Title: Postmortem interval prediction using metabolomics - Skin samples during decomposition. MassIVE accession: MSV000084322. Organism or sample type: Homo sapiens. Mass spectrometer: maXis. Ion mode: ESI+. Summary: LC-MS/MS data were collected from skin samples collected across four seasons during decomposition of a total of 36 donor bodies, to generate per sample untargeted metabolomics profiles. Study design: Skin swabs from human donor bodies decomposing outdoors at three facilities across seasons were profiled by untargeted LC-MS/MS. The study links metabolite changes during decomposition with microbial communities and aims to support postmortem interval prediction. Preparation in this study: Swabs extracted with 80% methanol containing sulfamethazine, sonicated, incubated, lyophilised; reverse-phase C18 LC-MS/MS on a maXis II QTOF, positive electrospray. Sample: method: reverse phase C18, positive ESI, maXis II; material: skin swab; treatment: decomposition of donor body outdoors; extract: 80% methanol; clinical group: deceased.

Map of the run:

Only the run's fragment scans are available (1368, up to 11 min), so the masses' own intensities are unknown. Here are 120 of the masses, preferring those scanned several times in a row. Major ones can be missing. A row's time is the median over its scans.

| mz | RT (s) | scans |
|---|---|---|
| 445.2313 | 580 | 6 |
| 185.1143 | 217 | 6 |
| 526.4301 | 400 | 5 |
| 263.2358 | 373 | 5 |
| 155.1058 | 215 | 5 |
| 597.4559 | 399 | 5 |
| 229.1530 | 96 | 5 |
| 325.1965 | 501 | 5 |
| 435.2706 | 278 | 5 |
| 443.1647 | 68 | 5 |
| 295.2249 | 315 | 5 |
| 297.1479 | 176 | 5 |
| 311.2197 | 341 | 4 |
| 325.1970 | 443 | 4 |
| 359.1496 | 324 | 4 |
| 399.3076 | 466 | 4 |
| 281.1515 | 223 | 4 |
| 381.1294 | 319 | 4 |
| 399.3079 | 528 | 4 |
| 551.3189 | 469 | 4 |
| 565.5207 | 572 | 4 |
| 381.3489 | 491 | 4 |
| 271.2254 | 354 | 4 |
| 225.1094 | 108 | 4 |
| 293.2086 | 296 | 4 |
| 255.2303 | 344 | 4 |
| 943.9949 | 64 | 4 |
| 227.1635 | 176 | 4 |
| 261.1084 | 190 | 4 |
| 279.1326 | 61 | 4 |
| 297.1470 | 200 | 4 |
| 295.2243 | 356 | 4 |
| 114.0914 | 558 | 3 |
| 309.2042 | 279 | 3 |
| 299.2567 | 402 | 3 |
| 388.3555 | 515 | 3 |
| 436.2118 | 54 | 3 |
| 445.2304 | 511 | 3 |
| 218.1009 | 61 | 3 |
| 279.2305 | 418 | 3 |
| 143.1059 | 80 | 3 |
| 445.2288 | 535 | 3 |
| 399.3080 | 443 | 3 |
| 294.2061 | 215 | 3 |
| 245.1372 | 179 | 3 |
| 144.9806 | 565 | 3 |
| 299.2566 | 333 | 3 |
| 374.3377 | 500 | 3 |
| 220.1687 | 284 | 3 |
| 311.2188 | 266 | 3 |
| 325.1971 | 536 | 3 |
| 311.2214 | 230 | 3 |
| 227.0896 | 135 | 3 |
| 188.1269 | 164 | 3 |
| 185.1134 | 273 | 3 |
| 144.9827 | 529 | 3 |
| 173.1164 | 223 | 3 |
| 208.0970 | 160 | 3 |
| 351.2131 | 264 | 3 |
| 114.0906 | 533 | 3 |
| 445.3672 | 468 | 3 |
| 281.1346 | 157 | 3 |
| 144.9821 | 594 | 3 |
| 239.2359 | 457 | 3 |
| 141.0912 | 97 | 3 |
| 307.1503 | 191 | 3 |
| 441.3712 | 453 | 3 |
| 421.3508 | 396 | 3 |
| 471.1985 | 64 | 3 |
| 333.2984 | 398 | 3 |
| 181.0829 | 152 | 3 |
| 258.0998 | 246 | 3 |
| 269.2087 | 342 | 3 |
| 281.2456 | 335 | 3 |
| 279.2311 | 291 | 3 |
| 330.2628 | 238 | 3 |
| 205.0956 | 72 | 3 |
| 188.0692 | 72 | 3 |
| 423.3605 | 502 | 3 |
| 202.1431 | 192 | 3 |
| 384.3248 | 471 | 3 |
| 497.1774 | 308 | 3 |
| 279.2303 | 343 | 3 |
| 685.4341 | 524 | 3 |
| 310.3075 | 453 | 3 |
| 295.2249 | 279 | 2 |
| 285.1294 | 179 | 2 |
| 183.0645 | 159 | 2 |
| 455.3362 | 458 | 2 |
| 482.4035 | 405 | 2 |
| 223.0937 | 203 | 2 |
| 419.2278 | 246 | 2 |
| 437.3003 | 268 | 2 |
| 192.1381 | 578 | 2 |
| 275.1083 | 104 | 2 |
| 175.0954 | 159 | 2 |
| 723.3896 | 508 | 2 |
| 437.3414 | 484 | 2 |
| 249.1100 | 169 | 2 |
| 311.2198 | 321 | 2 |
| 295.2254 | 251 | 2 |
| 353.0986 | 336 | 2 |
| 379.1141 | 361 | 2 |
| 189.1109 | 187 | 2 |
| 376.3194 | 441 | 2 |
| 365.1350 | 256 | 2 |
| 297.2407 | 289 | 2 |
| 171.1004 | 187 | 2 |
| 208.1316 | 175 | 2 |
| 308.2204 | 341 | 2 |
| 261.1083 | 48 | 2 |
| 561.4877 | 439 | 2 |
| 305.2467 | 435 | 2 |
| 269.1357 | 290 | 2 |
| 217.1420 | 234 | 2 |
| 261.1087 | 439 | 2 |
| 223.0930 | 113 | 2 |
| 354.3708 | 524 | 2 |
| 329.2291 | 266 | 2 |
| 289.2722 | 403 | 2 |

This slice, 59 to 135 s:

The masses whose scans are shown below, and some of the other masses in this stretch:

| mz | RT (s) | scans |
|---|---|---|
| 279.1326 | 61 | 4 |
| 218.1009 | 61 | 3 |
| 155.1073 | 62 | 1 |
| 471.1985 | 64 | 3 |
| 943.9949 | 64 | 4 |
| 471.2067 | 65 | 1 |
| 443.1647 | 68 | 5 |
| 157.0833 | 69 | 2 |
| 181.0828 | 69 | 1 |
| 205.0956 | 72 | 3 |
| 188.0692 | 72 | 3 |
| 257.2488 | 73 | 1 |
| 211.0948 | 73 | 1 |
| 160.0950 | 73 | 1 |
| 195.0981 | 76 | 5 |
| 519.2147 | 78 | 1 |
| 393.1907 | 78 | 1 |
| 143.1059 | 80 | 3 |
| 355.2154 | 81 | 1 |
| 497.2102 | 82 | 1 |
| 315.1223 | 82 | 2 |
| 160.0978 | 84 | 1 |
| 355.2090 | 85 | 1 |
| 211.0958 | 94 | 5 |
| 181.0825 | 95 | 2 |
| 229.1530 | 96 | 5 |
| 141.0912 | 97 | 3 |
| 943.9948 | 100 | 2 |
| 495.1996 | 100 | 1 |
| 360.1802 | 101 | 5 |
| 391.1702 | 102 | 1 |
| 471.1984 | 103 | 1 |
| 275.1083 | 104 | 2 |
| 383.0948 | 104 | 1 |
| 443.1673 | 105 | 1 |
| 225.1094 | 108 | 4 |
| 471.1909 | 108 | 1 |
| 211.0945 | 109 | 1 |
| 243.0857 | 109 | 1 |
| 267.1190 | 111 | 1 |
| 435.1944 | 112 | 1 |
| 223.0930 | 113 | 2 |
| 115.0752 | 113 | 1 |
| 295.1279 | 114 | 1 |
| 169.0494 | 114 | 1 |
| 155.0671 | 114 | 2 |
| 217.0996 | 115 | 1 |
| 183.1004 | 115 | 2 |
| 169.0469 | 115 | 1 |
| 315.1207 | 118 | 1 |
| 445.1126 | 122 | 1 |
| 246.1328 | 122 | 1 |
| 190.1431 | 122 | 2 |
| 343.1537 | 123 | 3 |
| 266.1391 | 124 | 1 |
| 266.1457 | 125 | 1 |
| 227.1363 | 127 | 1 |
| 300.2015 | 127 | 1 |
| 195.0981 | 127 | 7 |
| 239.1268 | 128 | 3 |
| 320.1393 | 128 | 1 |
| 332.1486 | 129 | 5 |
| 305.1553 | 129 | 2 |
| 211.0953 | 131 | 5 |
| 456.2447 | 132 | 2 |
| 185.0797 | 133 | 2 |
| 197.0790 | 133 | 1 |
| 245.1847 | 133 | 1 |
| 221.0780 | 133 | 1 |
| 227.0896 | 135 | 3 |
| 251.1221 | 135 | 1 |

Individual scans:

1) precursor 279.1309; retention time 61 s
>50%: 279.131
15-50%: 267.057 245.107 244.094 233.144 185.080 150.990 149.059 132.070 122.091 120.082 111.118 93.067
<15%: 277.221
Precursor loses H2O + NH3 to 244.094. Small ions: 111.118 C8H15+. No formula scored well. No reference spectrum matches.

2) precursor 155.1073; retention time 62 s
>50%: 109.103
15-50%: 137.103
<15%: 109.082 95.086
Likely formula C9H14O2 ([M+H]+, ion C9H15O2+). This scan alone may not settle the call. Confidence 0.84.
Peaks:
  109.103 C8H13+ (loss of CH2O2)
  95.086 C7H11+ (loss of C2H4O2)

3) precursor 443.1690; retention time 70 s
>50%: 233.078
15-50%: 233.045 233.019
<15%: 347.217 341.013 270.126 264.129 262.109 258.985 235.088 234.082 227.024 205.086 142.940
Ion formula C22H28NaO8+; adduct and structure open. This scan alone may not settle the call. Confidence 0.91.
Peaks:
  233.078 C11H14NaO4+
  205.086 C12H13O3+

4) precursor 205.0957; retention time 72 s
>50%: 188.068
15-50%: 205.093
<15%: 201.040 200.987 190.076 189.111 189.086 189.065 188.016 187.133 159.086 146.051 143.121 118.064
Likely formula C11H12N2O2 ([M+H]+, ion C11H13N2O2+).

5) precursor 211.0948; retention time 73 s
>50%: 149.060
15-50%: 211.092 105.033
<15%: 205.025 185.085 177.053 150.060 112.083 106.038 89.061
Likely 2-(2-Hydroxyethoxy)ethyl benzoate, O=C(OCCOCCO)c1ccccc1 (C11H14O4, [M+H]+). Confidence 0.76. Class: Benzene and substituted derivatives. This scan alone may not settle the call.
Possible structures for C11H14O4 [M+H]+ (probability):
  2-(2-Hydroxyethoxy)ethyl benzoate, O=C(OCCOCCO)c1ccccc1 0.76
  other 0.24
Peaks:
  177.053 C10H9O3+
  149.060 C9H9O2+ (loss of C2H6O2)
  105.033 C7H5O+ benzoyl
  89.061 C4H9O2+ (loss of C7H6O2)

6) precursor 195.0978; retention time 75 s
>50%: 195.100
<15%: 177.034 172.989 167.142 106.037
Best ion formula, uncertain: C9H16NaO3+. This scan alone may not settle the call.

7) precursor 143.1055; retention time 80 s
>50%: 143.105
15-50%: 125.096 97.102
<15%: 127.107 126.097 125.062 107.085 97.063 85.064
Likely formula C8H14O2 ([M+H]+, ion C8H15O2+). This scan alone may not settle the call. Confidence 0.80.
Possible structures for C8H14O2 [M+H]+ (probability):
  gamma-Octanolactone, CCCCC1CCC(=O)O1 0.08
  3,6-Octanedione, CCC(=O)CCC(=O)CC 0.03
  6-methylheptane-2,5-dione, CC(=O)CCC(=O)C(C)C 0.03
  3-methylheptane-2,6-dione, CC(=O)CCC(C)C(C)=O 0.03
  2,5-Octanedione, CCCC(=O)CCC(C)=O 0.03
  other 0.80
Peaks:
  143.105 C8H15O2+ (precursor)
  125.096 C8H13O+ (loss of H2O)
  107.085 C8H11+ (loss of 2 H2O)
  97.102 C7H13+ (loss of CH2O2)
  85.064 C5H9O+ (loss of C3H6O)

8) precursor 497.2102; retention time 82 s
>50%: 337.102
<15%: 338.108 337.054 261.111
Candidate ion formulas, none certain: C27H33N2O5S+ 0.09. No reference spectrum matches.

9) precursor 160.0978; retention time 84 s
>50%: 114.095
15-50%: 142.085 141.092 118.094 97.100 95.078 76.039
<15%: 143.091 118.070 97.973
Best ion formula, uncertain: C7H14NO3+.

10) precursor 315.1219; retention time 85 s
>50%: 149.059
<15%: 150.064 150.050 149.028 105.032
[M+H]+ of C18H18O5; best candidate, uncertain: Diethylene glycol dibenzoate, O=C(OCCOCCOC(=O)c1ccccc1)c1ccccc1. This scan alone may not settle the call. Confidence 0.63.
Possible structures for C18H18O5 [M+H]+ (probability):
  Diethylene glycol dibenzoate, O=C(OCCOCCOC(=O)c1ccccc1)c1ccccc1 0.63
  other 0.37
Peaks:
  149.059 C9H9O2+ (loss of C9H10O3)
  105.032 C7H5O+

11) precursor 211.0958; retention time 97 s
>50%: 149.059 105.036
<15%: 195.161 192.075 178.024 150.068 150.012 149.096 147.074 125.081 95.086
Ion formula C11H15O4+; adduct and structure open. This scan alone may not settle the call. Some main peaks are unassigned, so the spectrum may be mixed.

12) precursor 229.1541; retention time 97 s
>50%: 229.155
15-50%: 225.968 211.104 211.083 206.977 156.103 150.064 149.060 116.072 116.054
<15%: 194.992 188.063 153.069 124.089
Best ion formula, uncertain: C11H21N2O3+. This scan alone may not settle the call. Some main peaks are unassigned, so the spectrum may be mixed.

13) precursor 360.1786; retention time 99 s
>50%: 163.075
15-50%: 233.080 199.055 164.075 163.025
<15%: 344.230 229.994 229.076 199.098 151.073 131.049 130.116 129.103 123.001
[M+NH4]+ of C20H22O5; a weak lead is Di(propylene glycol) dibenzoate, CC(COCC(C)OC(=O)c1ccccc1)OC(=O)c1ccccc1 or something close to it. This scan alone may not settle the call. Confidence 0.60.
Possible structures for C20H22O5 [M+NH4]+ (probability):
  Di(propylene glycol) dibenzoate, CC(COCC(C)OC(=O)c1ccccc1)OC(=O)c1ccccc1 0.26
  2-(2-benzoyloxypropoxy)propyl benzoate, CC(COC(=O)c1ccccc1)OCC(C)OC(=O)c1ccccc1 0.09
  2-(1-benzoyloxypropan-2-yloxy)propyl benzoate, CC(COC(=O)c1ccccc1)OC(C)COC(=O)c1ccccc1 0.08
  3-(3-benzoyloxypropoxy)propyl benzoate, O=C(OCCCOCCCOC(=O)c1ccccc1)c1ccccc1 0.06
  other 0.51
Peaks:
  233.080 C13H13O4+ (loss of C7H13NO)
  199.098 C10H15O4+ (loss of C10H11NO)
  163.075 C10H11O2+ (loss of C10H15NO3)
  131.049 C9H7O+

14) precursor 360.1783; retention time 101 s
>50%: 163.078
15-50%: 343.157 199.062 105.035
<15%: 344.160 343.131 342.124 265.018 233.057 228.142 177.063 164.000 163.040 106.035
Ion formula C20H26NO5+; adduct and structure open. This scan alone may not settle the call. Some main peaks are unassigned, so the spectrum may be mixed.

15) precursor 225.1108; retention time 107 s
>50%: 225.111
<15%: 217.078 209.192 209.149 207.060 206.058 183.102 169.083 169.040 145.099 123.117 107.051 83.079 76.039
Precursor loses C2H2O to 183.102. Small ions: 123.117 C9H15+, 76.039 C2H6NO2+. No formula scored well. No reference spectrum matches.

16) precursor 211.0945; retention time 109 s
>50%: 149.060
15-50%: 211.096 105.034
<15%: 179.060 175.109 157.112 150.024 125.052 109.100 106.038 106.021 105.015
Likely 2-(2-Hydroxyethoxy)ethyl benzoate, O=C(OCCOCCO)c1ccccc1 (C11H14O4, [M+H]+). Confidence 0.77. Class: Benzene and substituted derivatives. This scan alone may not settle the call.
Possible structures for C11H14O4 [M+H]+ (probability):
  2-(2-Hydroxyethoxy)ethyl benzoate, O=C(OCCOCCO)c1ccccc1 0.77
  other 0.23
Peaks:
  211.096 C11H15O4+ (precursor)
  149.060 C9H9O2+ (loss of C2H6O2)
  109.100 C8H13+ (loss of C3H2O4)
  105.034 C7H5O+ benzoyl

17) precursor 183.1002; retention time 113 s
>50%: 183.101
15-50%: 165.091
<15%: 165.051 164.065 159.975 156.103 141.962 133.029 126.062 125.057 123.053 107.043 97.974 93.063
Ion formula C10H15O3+; adduct and structure open. This scan alone may not settle the call.

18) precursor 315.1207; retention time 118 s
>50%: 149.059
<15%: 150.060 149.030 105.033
Likely Diethylene glycol dibenzoate, O=C(OCCOCCOC(=O)c1ccccc1)c1ccccc1 (C18H18O5, [M+H]+). This scan alone may not settle the call. Confidence 0.71.
Possible structures for C18H18O5 [M+H]+ (probability):
  Diethylene glycol dibenzoate, O=C(OCCOCCOC(=O)c1ccccc1)c1ccccc1 0.71
  other 0.29
Peaks:
  149.059 C9H9O2+ (loss of C9H10O3)
  105.033 C7H5O+ benzoyl

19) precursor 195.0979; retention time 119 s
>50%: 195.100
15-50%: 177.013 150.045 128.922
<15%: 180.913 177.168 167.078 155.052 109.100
Best ion formula, uncertain: C9H16NaO3+. This scan alone may not settle the call.

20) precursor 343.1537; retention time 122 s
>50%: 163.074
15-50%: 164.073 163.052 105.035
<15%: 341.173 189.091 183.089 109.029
[M+H]+ of C20H22O5; best candidate, uncertain: Di(propylene glycol) dibenzoate, CC(COCC(C)OC(=O)c1ccccc1)OC(=O)c1ccccc1. Confidence 0.54.
Possible structures for C20H22O5 [M+H]+ (probability):
  Di(propylene glycol) dibenzoate, CC(COCC(C)OC(=O)c1ccccc1)OC(=O)c1ccccc1 0.54
  2-(2-benzoyloxypropoxy)propyl benzoate, CC(COC(=O)c1ccccc1)OCC(C)OC(=O)c1ccccc1 0.08
  3-(3-benzoyloxypropoxy)propyl benzoate, O=C(OCCCOCCCOC(=O)c1ccccc1)c1ccccc1 0.06
  other 0.32
Peaks:
  189.091 C12H13O2+ (loss of C8H10O3)
  163.074 C10H11O2+ (loss of C10H12O3)
  109.029 C6H5O2+
  105.035 C7H5O+

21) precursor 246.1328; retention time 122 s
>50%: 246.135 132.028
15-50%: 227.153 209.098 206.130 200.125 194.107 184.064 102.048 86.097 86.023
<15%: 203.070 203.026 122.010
Small ions: 86.097 C5H12N+, 86.023 C3H4NO2+. No formula scored well. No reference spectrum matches.

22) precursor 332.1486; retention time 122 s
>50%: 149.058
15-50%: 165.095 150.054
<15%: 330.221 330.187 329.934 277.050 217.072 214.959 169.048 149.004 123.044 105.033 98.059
Best ion formula, uncertain: C18H22NO5+. Confidence 0.60.
Peaks:
  150.054 C8H8NO2+ (loss of C10H14O3)
  149.058 C9H9O2+ (loss of C9H13NO3)
  123.044 C7H7O2+
  105.033 C7H5O+
  98.059 C5H8NO+

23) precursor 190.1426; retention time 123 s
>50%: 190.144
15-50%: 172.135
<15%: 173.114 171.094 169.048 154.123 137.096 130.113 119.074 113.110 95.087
Ion formula C9H20NO3+; adduct and structure open. Confidence 0.92.
Possible structures (probability):
  FA 9:1+1O, O=CCCCCCCCC(=O)O as [M+NH4]+ 0.27
  2-butyl-2-(hydroxymethyl)pyrrolidine-3,4-diol, CCCCC1(CO)NCC(O)C1O as [M+H]+ 0.08
  other 0.65
Peaks:
  190.144 C9H20NO3+ (precursor)
  172.135 C9H18NO2+ (loss of H2O)
  154.123 C9H16NO+ (loss of 2 H2O)
  137.096 C9H13O+ (loss of 2 H2O + NH3)
  95.087 C7H11+

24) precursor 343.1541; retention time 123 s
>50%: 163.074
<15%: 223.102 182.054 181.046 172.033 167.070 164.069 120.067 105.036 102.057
[M+H]+ of C20H22O5; best candidate, uncertain: Di(propylene glycol) dibenzoate, CC(COCC(C)OC(=O)c1ccccc1)OC(=O)c1ccccc1. This scan alone may not settle the call. Confidence 0.56.
Possible structures for C20H22O5 [M+H]+ (probability):
  Di(propylene glycol) dibenzoate, CC(COCC(C)OC(=O)c1ccccc1)OC(=O)c1ccccc1 0.56
  2-(2-benzoyloxypropoxy)propyl benzoate, CC(COC(=O)c1ccccc1)OCC(C)OC(=O)c1ccccc1 0.07
  3-(3-benzoyloxypropoxy)propyl benzoate, O=C(OCCCOCCCOC(=O)c1ccccc1)c1ccccc1 0.05
  other 0.32
Peaks:
  167.070 C9H11O3+ (loss of C11H12O2)
  163.074 C10H11O2+ (loss of C10H12O3)

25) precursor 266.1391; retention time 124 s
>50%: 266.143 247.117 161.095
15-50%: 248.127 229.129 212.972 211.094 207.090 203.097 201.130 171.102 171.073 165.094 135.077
Precursor loses H2O to 248.127. No formula scored well. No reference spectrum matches.

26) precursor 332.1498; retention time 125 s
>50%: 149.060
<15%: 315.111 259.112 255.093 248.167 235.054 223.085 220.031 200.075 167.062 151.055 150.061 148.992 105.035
Best ion formula, uncertain: C18H22NO5+. Confidence 0.60.
Peaks:
  248.167 C15H22NO2+ (loss of C3O3)
  151.055 C12H7+ (loss of C6H15NO5)
  149.060 C9H9O2+ (loss of C9H13NO3)
  105.035 C7H5O+

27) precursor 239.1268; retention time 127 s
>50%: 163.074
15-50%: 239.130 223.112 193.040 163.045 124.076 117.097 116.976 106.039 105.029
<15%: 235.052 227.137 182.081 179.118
Ion formula C13H19O4+; adduct and structure open. This scan alone may not settle the call.

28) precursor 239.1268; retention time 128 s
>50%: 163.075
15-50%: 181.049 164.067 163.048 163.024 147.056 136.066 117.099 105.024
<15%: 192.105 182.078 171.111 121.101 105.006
Candidate ion formulas, none certain: C13H19O4+ 0.15. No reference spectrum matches.

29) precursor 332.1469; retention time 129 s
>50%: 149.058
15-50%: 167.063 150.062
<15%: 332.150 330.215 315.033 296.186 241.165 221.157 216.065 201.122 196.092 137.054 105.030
Ion formula C18H22NO5+; adduct and structure open. This scan alone may not settle the call. Confidence 0.91.
Peaks:
  332.150 C18H22NO5+ (precursor)
  216.065 C12H10NO3+ (loss of C6H12O2)
  149.058 C9H9O2+ (loss of C9H13NO3)

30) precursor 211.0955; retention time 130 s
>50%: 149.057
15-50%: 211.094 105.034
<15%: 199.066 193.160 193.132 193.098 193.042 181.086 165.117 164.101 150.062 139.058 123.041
Ion formula C11H15O4+; adduct and structure open. This scan alone may not settle the call. Some main peaks are unassigned, so the spectrum may be mixed.

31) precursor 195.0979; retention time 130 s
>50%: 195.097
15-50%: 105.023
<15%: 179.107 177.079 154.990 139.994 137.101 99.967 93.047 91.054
Best ion formula, uncertain: C9H16NaO3+. This scan alone may not settle the call.

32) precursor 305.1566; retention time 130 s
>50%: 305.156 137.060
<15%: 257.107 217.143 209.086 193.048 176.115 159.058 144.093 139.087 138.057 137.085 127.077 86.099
Best ion formula, uncertain: C12H26NaO7+. This ion alone may not settle the call. Confidence 0.82.
Peaks:
  305.156 C12H26NaO7+ (precursor)
  217.143 C11H21O4+
  137.060 C8H9O2+
  127.077 C7H11O2+

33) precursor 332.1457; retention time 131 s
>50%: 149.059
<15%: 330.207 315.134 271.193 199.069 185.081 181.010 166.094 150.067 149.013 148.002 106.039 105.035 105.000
Ion formula C18H22NO5+; adduct and structure open. This scan alone may not settle the call. Confidence 0.96.
Peaks:
  185.081 C9H13O4+ (loss of C9H9NO)
  149.059 C9H9O2+ (loss of C9H13NO3)
  105.035 C7H5O+

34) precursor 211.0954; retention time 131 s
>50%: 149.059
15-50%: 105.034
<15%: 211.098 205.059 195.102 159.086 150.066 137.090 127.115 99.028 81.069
Likely 2-(2-Hydroxyethoxy)ethyl benzoate, O=C(OCCOCCO)c1ccccc1 (C11H14O4, [M+H]+). Confidence 0.73. Class: Benzene and substituted derivatives.
Possible structures for C11H14O4 [M+H]+ (probability):
  2-(2-Hydroxyethoxy)ethyl benzoate, O=C(OCCOCCO)c1ccccc1 0.73
  other 0.27
Peaks:
  211.098 C11H15O4+ (precursor)
  149.059 C9H9O2+ (loss of C2H6O2)
  105.034 C7H5O+ benzoyl
  81.069 C6H9+ (loss of C5H6O4)

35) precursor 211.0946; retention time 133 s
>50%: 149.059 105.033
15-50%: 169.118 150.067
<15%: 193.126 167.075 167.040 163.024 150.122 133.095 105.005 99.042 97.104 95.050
Likely 2-(2-Hydroxyethoxy)ethyl benzoate, O=C(OCCOCCO)c1ccccc1 (C11H14O4, [M+H]+). Confidence 0.76. Class: Benzene and substituted derivatives. This scan alone may not settle the call.
Possible structures for C11H14O4 [M+H]+ (probability):
  2-(2-Hydroxyethoxy)ethyl benzoate, O=C(OCCOCCO)c1ccccc1 0.76
  other 0.24
Peaks:
  149.059 C9H9O2+ (loss of C2H6O2)
  105.033 C7H5O+ benzoyl
  95.050 C6H7O+ (loss of C5H8O3)

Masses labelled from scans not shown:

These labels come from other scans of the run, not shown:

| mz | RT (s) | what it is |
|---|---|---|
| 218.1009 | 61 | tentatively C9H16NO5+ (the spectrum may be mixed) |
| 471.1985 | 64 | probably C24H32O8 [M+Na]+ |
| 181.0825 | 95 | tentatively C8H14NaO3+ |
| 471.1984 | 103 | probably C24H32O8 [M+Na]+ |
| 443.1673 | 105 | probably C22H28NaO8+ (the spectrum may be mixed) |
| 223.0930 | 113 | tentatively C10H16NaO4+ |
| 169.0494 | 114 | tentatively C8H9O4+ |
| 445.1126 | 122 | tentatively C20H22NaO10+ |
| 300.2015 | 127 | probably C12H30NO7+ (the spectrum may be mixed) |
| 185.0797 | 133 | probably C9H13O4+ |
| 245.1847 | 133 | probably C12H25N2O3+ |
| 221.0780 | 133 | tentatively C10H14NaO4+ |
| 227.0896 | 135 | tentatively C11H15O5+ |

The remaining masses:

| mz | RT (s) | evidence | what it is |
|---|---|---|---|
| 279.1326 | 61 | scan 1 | unassigned |
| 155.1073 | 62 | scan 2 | probably C9H14O2 [M+H]+ |
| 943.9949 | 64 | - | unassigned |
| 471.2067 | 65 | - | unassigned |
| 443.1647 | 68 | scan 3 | probably C22H28NaO8+ |
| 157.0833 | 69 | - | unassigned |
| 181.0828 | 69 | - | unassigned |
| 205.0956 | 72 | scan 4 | probably C11H12N2O2 [M+H]+ |
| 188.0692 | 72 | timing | probably [M+H-NH3]+ of the molecule that gives 205.0956 (C11H12N2O2) |
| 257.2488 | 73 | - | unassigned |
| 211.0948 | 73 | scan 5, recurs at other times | likely 2-(2-Hydroxyethoxy)ethyl benzoate, C11H14O4 [M+H]+, usually a lab contaminant (perhaps background, or a peak's tail) |
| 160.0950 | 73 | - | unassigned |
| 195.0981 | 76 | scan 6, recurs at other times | tentatively C9H16NaO3+ (perhaps background, or a peak's tail) |
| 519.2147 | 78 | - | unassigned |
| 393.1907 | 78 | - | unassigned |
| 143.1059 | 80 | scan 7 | probably C8H14O2 [M+H]+ |
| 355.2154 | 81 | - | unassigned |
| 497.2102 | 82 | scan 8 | unassigned |
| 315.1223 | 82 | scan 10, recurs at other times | tentatively Diethylene glycol dibenzoate, C18H18O5 [M+H]+, usually a lab contaminant (perhaps background, or a peak's tail) |
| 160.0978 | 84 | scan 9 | tentatively C7H14NO3+ |
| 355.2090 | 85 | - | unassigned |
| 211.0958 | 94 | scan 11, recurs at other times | probably C11H15O4+ (the spectrum may be mixed) (perhaps background, or a peak's tail) |
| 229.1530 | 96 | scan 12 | tentatively C11H21N2O3+ (the spectrum may be mixed) |
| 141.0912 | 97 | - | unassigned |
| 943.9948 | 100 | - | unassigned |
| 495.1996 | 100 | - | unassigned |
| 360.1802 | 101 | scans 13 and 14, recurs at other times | tentatively Di(propylene glycol) dibenzoate or an isomer, C20H22O5 [M+NH4]+, usually a lab contaminant (perhaps background, or a peak's tail) |
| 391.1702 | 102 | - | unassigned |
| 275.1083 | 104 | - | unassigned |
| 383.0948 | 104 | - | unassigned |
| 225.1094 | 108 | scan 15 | unassigned |
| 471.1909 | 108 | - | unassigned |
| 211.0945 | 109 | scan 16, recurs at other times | likely 2-(2-Hydroxyethoxy)ethyl benzoate, C11H14O4 [M+H]+, usually a lab contaminant (perhaps background, or a peak's tail) |
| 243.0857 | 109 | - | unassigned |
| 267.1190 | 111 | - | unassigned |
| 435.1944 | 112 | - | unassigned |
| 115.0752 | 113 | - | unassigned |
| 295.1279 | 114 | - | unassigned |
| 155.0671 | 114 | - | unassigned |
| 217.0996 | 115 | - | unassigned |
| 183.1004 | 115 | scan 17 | probably C10H15O3+ |
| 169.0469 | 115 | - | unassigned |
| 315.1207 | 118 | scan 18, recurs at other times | likely Diethylene glycol dibenzoate, C18H18O5 [M+H]+, usually a lab contaminant (perhaps background, or a peak's tail) |
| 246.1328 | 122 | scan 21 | unassigned |
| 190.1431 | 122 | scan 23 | C9H20NO3+ |
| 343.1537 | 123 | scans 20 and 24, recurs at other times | tentatively Di(propylene glycol) dibenzoate, C20H22O5 [M+H]+, usually a lab contaminant (perhaps background, or a peak's tail) |
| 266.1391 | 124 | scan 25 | unassigned |
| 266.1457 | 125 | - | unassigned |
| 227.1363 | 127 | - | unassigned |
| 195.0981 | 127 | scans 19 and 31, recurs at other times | tentatively C9H16NaO3+ (perhaps background, or a peak's tail) |
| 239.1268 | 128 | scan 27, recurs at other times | probably C13H19O4+ (perhaps background, or a peak's tail) |
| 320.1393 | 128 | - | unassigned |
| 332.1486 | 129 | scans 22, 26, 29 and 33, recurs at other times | tentatively C18H22NO5+ (perhaps background, or a peak's tail) |
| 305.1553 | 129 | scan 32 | tentatively C12H26NaO7+ |
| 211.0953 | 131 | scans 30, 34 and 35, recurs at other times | likely 2-(2-Hydroxyethoxy)ethyl benzoate, C11H14O4 [M+H]+, usually a lab contaminant (perhaps background, or a peak's tail) |
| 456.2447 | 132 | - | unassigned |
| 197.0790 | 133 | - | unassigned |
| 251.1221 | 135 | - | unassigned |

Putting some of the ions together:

- At 72 s, 2 masses probably come from one molecule, C11H12N2O2: 205.0956 [M+H]+ and 188.0692 [M+H-NH3]+.